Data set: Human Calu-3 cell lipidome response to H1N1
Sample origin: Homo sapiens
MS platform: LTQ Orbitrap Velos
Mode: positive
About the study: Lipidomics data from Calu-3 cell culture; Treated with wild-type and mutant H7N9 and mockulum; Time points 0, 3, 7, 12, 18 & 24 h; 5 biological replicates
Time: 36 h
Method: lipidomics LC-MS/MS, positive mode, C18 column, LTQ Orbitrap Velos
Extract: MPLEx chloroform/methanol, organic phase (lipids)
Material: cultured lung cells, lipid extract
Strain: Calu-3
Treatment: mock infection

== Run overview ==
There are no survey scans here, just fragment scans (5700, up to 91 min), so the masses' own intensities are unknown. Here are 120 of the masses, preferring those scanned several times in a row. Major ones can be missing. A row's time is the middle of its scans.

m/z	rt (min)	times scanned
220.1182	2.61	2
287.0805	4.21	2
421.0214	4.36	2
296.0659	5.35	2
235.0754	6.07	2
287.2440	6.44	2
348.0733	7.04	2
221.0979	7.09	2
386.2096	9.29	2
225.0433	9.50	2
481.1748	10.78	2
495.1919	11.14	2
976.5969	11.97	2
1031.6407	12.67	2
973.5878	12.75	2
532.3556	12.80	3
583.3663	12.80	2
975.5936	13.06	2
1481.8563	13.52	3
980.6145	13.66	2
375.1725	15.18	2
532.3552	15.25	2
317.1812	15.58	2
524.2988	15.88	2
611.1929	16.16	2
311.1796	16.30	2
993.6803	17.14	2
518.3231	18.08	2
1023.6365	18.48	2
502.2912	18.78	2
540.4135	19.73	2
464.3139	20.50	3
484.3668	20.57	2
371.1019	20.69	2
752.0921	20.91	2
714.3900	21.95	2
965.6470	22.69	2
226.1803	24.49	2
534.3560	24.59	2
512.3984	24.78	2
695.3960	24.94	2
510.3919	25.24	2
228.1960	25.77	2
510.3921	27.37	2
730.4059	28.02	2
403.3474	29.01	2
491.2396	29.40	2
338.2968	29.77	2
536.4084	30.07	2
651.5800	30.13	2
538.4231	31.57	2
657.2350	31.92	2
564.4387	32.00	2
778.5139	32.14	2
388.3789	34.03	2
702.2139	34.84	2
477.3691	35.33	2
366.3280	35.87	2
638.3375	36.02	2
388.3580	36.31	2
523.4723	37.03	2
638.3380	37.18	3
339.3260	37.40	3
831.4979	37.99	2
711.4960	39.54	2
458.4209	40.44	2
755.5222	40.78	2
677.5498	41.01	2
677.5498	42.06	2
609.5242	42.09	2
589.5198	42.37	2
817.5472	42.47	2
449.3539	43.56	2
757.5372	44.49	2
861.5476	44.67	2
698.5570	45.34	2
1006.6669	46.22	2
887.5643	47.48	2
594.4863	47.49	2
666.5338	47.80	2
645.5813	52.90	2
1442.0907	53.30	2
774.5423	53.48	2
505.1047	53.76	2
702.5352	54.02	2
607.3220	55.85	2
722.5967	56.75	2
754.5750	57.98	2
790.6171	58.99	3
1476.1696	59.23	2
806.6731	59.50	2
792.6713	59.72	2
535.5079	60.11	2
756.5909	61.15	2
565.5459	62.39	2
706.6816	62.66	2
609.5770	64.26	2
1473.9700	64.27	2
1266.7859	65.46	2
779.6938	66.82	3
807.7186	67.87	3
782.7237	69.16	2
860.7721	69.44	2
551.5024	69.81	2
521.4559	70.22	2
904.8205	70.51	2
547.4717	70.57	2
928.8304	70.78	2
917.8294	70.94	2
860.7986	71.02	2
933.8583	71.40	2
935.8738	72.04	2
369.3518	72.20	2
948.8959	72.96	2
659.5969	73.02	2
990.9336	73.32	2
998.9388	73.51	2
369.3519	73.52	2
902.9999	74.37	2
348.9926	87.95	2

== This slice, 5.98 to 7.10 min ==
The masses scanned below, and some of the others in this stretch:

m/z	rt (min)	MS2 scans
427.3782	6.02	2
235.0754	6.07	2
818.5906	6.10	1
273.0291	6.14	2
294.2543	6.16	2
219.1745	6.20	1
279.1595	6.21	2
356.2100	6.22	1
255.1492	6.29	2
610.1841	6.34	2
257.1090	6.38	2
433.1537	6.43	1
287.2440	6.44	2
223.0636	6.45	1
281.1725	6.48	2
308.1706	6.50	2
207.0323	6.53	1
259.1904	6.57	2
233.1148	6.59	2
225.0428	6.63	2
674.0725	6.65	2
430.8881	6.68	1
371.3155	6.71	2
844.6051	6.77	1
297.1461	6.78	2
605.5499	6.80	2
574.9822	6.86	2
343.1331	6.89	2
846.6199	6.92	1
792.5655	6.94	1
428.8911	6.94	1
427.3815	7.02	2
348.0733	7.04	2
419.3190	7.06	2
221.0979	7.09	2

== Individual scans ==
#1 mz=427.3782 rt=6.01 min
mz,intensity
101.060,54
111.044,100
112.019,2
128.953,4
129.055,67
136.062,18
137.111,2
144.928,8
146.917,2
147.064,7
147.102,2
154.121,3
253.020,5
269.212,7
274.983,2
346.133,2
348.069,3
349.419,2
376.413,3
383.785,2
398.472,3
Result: C26H51O4+; most likely C26H50O4 as [M+H]+. No structure assigned. Estimated probability 0.97. Likely class: Fatty Acyls.
Chance of each structure for C26H50O4 [M+H]+: bis(8-methylnonyl) hexanedioate, CC(C)CCCCCCCOC(=O)CCCCC(=O)OCCCCCCCC(C)C: 21%; didecyl hexanedioate, CCCCCCCCCCOC(=O)CCCCC(=O)OCCCCCCCCCC: 8%; bis(5-methyl-2-propan-2-ylhexyl) hexanedioate, CC(C)CCC(COC(=O)CCCCC(=O)OCC(CCC(C)C)C(C)C)C(C)C: 3%; not listed: 68%
Annotated peaks: 269.212 = C16H29O3+; 147.064 = C6H11O4+; 129.055 = C6H9O3+; 111.044 = C6H7O2+; 101.060 = C5H9O2+

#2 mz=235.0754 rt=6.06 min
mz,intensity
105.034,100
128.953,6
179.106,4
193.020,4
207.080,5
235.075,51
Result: Tentative composition C16H11O2+. Estimated probability 0.80.
Annotated peaks: 235.075 = C16H11O2+ precursor; 207.080 = C15H11O+; 105.034 = C7H5O+

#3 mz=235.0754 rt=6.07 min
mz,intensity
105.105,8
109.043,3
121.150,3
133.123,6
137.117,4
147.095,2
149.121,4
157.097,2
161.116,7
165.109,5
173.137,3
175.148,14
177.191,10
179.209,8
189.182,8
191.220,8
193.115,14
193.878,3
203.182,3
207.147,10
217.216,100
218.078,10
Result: Tentative composition C16H11O2+. This scan alone may not settle the call. Much of the strong signal is not assigned to this ion.

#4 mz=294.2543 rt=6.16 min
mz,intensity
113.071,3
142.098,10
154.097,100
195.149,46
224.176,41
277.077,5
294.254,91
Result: Tentative composition C17H32N3O+. Estimated probability 0.50.
Annotated peaks: 294.254 = C17H32N3O+ precursor; 224.176 = C12H22N3O+; 195.149 = C11H19N2O+; 154.097 = C7H12N3O+; 142.098 = C6H12N3O+

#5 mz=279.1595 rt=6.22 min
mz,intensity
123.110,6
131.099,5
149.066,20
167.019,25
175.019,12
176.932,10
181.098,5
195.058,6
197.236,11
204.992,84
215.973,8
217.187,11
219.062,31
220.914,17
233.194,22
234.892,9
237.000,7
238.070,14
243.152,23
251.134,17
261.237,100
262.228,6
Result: Tentative composition C16H23O4+. This scan alone may not settle the call. Much of the strong signal is not assigned to this ion.

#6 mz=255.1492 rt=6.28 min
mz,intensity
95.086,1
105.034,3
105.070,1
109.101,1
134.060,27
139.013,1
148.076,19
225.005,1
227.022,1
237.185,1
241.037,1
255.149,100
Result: Tentative composition C16H19N2O+. Estimated probability 0.69.
Chance of each structure for C16H18N2O [M+H]+: N,N-dimethyl-4-[4-(methylamino)benzoyl]aniline, CNc1ccc(C(=O)c2ccc(N(C)C)cc2)cc1: 48%; not listed: 52%
Annotated peaks: 255.149 = C16H19N2O+ precursor; 148.076 = C9H10NO+; 134.060 = C8H8NO+; 105.070 = C8H9+; 105.034 = C7H5O+

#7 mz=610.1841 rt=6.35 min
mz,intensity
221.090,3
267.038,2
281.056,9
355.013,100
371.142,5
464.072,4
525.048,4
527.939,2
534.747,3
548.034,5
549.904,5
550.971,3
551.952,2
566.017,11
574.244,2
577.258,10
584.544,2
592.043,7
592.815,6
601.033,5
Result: Likely siloxane background ion. This scan alone may not settle the call. Estimated probability 0.93.

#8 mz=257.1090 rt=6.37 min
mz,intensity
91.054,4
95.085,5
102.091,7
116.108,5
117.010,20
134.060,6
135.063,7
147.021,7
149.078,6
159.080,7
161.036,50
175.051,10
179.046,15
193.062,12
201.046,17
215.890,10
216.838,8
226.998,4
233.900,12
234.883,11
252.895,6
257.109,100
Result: Neutral losses: C4H8 to 201.046. Small ions: 116.108 C6H14NO+, 91.054 C7H7+. Formula: undetermined. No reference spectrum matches.

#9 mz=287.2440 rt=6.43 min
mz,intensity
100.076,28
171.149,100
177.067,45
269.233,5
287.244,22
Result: C14H31N4O2+; most likely C14H30N4O2 as [M+H]+. No structure assigned. Estimated probability 0.99.
Chance of each structure for C14H30N4O2 [M+H]+: N1,N12-Diacetylspermine, CC(=O)NCCCNCCCCNCCCNC(C)=O: 52%; not listed: 48%
Annotated peaks: 287.244 = C14H31N4O2+ precursor; 269.233 = C14H29N4O+; 171.149 = C9H19N2O+; 100.076 = C5H10NO+

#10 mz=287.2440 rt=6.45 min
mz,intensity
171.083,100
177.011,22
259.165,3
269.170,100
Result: Composition C14H31N4O2+; not identified further. This scan alone may not settle the call. Much of the strong signal is not assigned to this ion.

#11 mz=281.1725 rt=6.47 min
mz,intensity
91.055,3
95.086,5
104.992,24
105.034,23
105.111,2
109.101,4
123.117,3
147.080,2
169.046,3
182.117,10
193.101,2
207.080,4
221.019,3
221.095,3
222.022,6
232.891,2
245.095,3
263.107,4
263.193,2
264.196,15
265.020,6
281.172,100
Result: Tentative composition C14H26NaO4+. The call may need more than this one scan.

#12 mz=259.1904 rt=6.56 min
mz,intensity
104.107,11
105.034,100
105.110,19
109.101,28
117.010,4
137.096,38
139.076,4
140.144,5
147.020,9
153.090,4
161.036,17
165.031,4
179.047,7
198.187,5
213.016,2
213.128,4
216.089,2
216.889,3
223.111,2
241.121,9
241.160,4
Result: Small ions: 109.101 C8H13+. Formula: undetermined. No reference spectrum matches.

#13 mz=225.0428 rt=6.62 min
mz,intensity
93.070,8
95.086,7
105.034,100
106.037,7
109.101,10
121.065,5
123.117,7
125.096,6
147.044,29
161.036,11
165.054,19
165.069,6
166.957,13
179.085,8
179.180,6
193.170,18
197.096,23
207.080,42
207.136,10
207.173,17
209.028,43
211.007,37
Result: Small ions: 121.065 C8H9O+, 93.070 C7H9+. Formula: undetermined. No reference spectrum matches.

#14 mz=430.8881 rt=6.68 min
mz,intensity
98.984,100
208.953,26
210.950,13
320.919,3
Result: Likely inorganic or metal-containing ion. Estimated probability 0.80.

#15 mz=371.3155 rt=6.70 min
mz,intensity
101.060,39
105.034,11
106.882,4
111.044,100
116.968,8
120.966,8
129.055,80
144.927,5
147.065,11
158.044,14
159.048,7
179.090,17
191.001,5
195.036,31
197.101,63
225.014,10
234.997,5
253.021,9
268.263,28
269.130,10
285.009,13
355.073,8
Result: C22H43O4+; most likely C22H42O4 as [M+H]+. No structure assigned. Estimated probability 0.98. Likely class: Fatty Acyls.
Annotated peaks: 147.065 = C6H11O4+; 129.055 = C6H9O3+; 111.044 = C6H7O2+; 105.034 = C7H5O+; 101.060 = C5H9O2+

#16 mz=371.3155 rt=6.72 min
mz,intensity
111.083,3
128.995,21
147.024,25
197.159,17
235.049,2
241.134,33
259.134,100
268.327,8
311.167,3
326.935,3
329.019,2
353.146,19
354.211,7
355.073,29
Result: Composition C22H43O4+; not identified further. This scan alone may not settle the call. Much of the strong signal is not assigned to this ion.

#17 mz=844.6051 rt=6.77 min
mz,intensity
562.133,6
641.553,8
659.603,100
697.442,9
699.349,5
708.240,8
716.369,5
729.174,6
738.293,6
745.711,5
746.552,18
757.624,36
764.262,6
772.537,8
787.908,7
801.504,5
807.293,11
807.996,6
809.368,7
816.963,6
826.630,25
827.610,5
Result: C46H87NO10P+; most likely C46H86NO10P as [M+H]+. No structure assigned. Estimated probability 0.77. Likely class: Glycerophospholipids.
Annotated peaks: 746.552 = C44H77NO6P+

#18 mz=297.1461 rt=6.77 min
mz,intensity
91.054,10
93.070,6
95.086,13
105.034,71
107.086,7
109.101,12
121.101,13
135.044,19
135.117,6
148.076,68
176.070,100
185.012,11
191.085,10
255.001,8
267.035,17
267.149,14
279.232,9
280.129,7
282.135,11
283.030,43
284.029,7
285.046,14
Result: Small ions: 135.117 C10H15+, 121.101 C9H13+, 109.101 C8H13+, 107.086 C8H11+, 95.086 C7H11+, 93.070 C7H9+, 91.054 C7H7+. Formula: undetermined. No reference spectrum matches.

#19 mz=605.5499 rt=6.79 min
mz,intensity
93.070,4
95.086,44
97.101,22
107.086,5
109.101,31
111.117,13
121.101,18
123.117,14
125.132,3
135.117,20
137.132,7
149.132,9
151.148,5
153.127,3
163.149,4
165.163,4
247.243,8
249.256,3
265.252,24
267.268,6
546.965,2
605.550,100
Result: C39H73O4+; most likely C39H74O5 as [M+H-H2O]+. No structure assigned. Estimated probability 0.94. Likely class: Glycerolipids.
Annotated peaks: 605.550 = C39H73O4+ precursor; 267.268 = C18H35O+; 265.252 = C18H33O+; 247.243 = C18H31+; 165.163 = C12H21+; 163.149 = C12H19+; 153.127 = C10H17O+; 151.148 = C11H19+; 149.132 = C11H17+; 137.132 = C10H17+; 135.117 = C10H15+; 125.132 = C9H17+; 123.117 = C9H15+; 121.101 = C9H13+; 111.117 = C8H15+; 109.101 = C8H13+; 107.086 = C8H11+; 97.101 = C7H13+; 95.086 = C7H11+; 93.070 = C7H9+

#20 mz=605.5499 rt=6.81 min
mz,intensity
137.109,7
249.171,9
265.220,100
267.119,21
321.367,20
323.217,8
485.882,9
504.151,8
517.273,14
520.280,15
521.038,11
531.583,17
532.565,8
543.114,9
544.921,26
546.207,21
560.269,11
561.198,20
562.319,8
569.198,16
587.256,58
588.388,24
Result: Composition C39H73O4+; not identified further. This scan alone may not settle the call.

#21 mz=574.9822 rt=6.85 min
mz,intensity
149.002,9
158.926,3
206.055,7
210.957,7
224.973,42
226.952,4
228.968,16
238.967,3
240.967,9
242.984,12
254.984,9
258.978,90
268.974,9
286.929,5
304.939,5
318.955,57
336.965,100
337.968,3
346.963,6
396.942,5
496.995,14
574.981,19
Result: Likely inorganic or metal-containing ion. Estimated probability 0.65.

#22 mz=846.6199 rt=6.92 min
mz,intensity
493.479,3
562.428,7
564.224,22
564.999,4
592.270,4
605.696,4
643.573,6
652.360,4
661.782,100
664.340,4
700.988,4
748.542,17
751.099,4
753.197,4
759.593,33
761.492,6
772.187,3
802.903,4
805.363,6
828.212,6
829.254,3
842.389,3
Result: Tentative composition C46H89NO10P+. This scan alone may not settle the call. Much of the strong signal is not assigned to this ion.

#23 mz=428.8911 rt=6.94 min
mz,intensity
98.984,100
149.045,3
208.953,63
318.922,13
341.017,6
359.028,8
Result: Composition C9H16Cl6O4P+; not identified further.

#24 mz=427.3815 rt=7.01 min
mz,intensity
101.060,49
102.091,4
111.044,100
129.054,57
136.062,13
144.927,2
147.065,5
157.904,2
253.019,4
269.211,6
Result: Small ions: 136.062 C5H6N5+, 111.044 C6H7O2+, 101.060 C5H9O2+. Formula: undetermined. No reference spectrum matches.

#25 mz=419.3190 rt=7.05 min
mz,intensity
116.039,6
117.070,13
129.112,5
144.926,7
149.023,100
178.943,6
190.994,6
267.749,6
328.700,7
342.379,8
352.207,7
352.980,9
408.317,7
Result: Small ions: 117.070 C9H9+. Ranked ion formulas (unconfirmed): C23H47O4S+, score 0.08. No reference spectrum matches.

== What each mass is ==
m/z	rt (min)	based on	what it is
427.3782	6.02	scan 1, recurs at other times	probably C26H50O4 [M+H]+ (perhaps background, or a peak's tail)
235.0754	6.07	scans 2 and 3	tentatively C16H11O2+
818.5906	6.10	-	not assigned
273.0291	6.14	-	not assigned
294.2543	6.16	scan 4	tentatively C17H32N3O+
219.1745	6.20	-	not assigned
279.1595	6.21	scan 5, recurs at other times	tentatively C16H23O4+ (the spectrum may be mixed) (perhaps background, or a peak's tail)
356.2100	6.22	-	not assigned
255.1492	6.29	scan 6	tentatively C16H19N2O+
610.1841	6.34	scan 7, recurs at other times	probably a siloxane background ion (perhaps background, or a peak's tail)
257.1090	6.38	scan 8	not assigned
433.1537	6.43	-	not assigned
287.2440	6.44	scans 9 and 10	probably C14H30N4O2 [M+H]+
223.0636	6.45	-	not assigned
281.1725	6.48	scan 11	tentatively C14H26NaO4+
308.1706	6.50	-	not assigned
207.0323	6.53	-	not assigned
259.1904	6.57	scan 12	not assigned
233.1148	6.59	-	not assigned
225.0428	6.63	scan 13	not assigned
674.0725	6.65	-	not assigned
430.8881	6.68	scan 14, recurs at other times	probably an inorganic or metal-containing ion (perhaps background, or a peak's tail)
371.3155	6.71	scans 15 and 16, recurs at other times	probably C22H42O4 [M+H]+ (perhaps background, or a peak's tail)
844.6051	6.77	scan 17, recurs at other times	probably C46H86NO10P [M+H]+ (perhaps background, or a peak's tail)
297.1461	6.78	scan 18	not assigned
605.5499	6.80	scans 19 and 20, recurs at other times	probably C39H74O5 [M+H-H2O]+ (perhaps background, or a peak's tail)
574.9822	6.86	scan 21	probably an inorganic or metal-containing ion
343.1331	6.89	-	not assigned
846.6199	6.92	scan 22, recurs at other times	tentatively C46H89NO10P+ (the spectrum may be mixed) (perhaps background, or a peak's tail)
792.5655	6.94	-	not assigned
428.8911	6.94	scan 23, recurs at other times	probably C9H16Cl6O4P+ (perhaps background, or a peak's tail)
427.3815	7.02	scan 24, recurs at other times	not assigned (perhaps background, or a peak's tail)
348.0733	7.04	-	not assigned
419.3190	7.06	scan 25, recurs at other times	not assigned (perhaps background, or a peak's tail)
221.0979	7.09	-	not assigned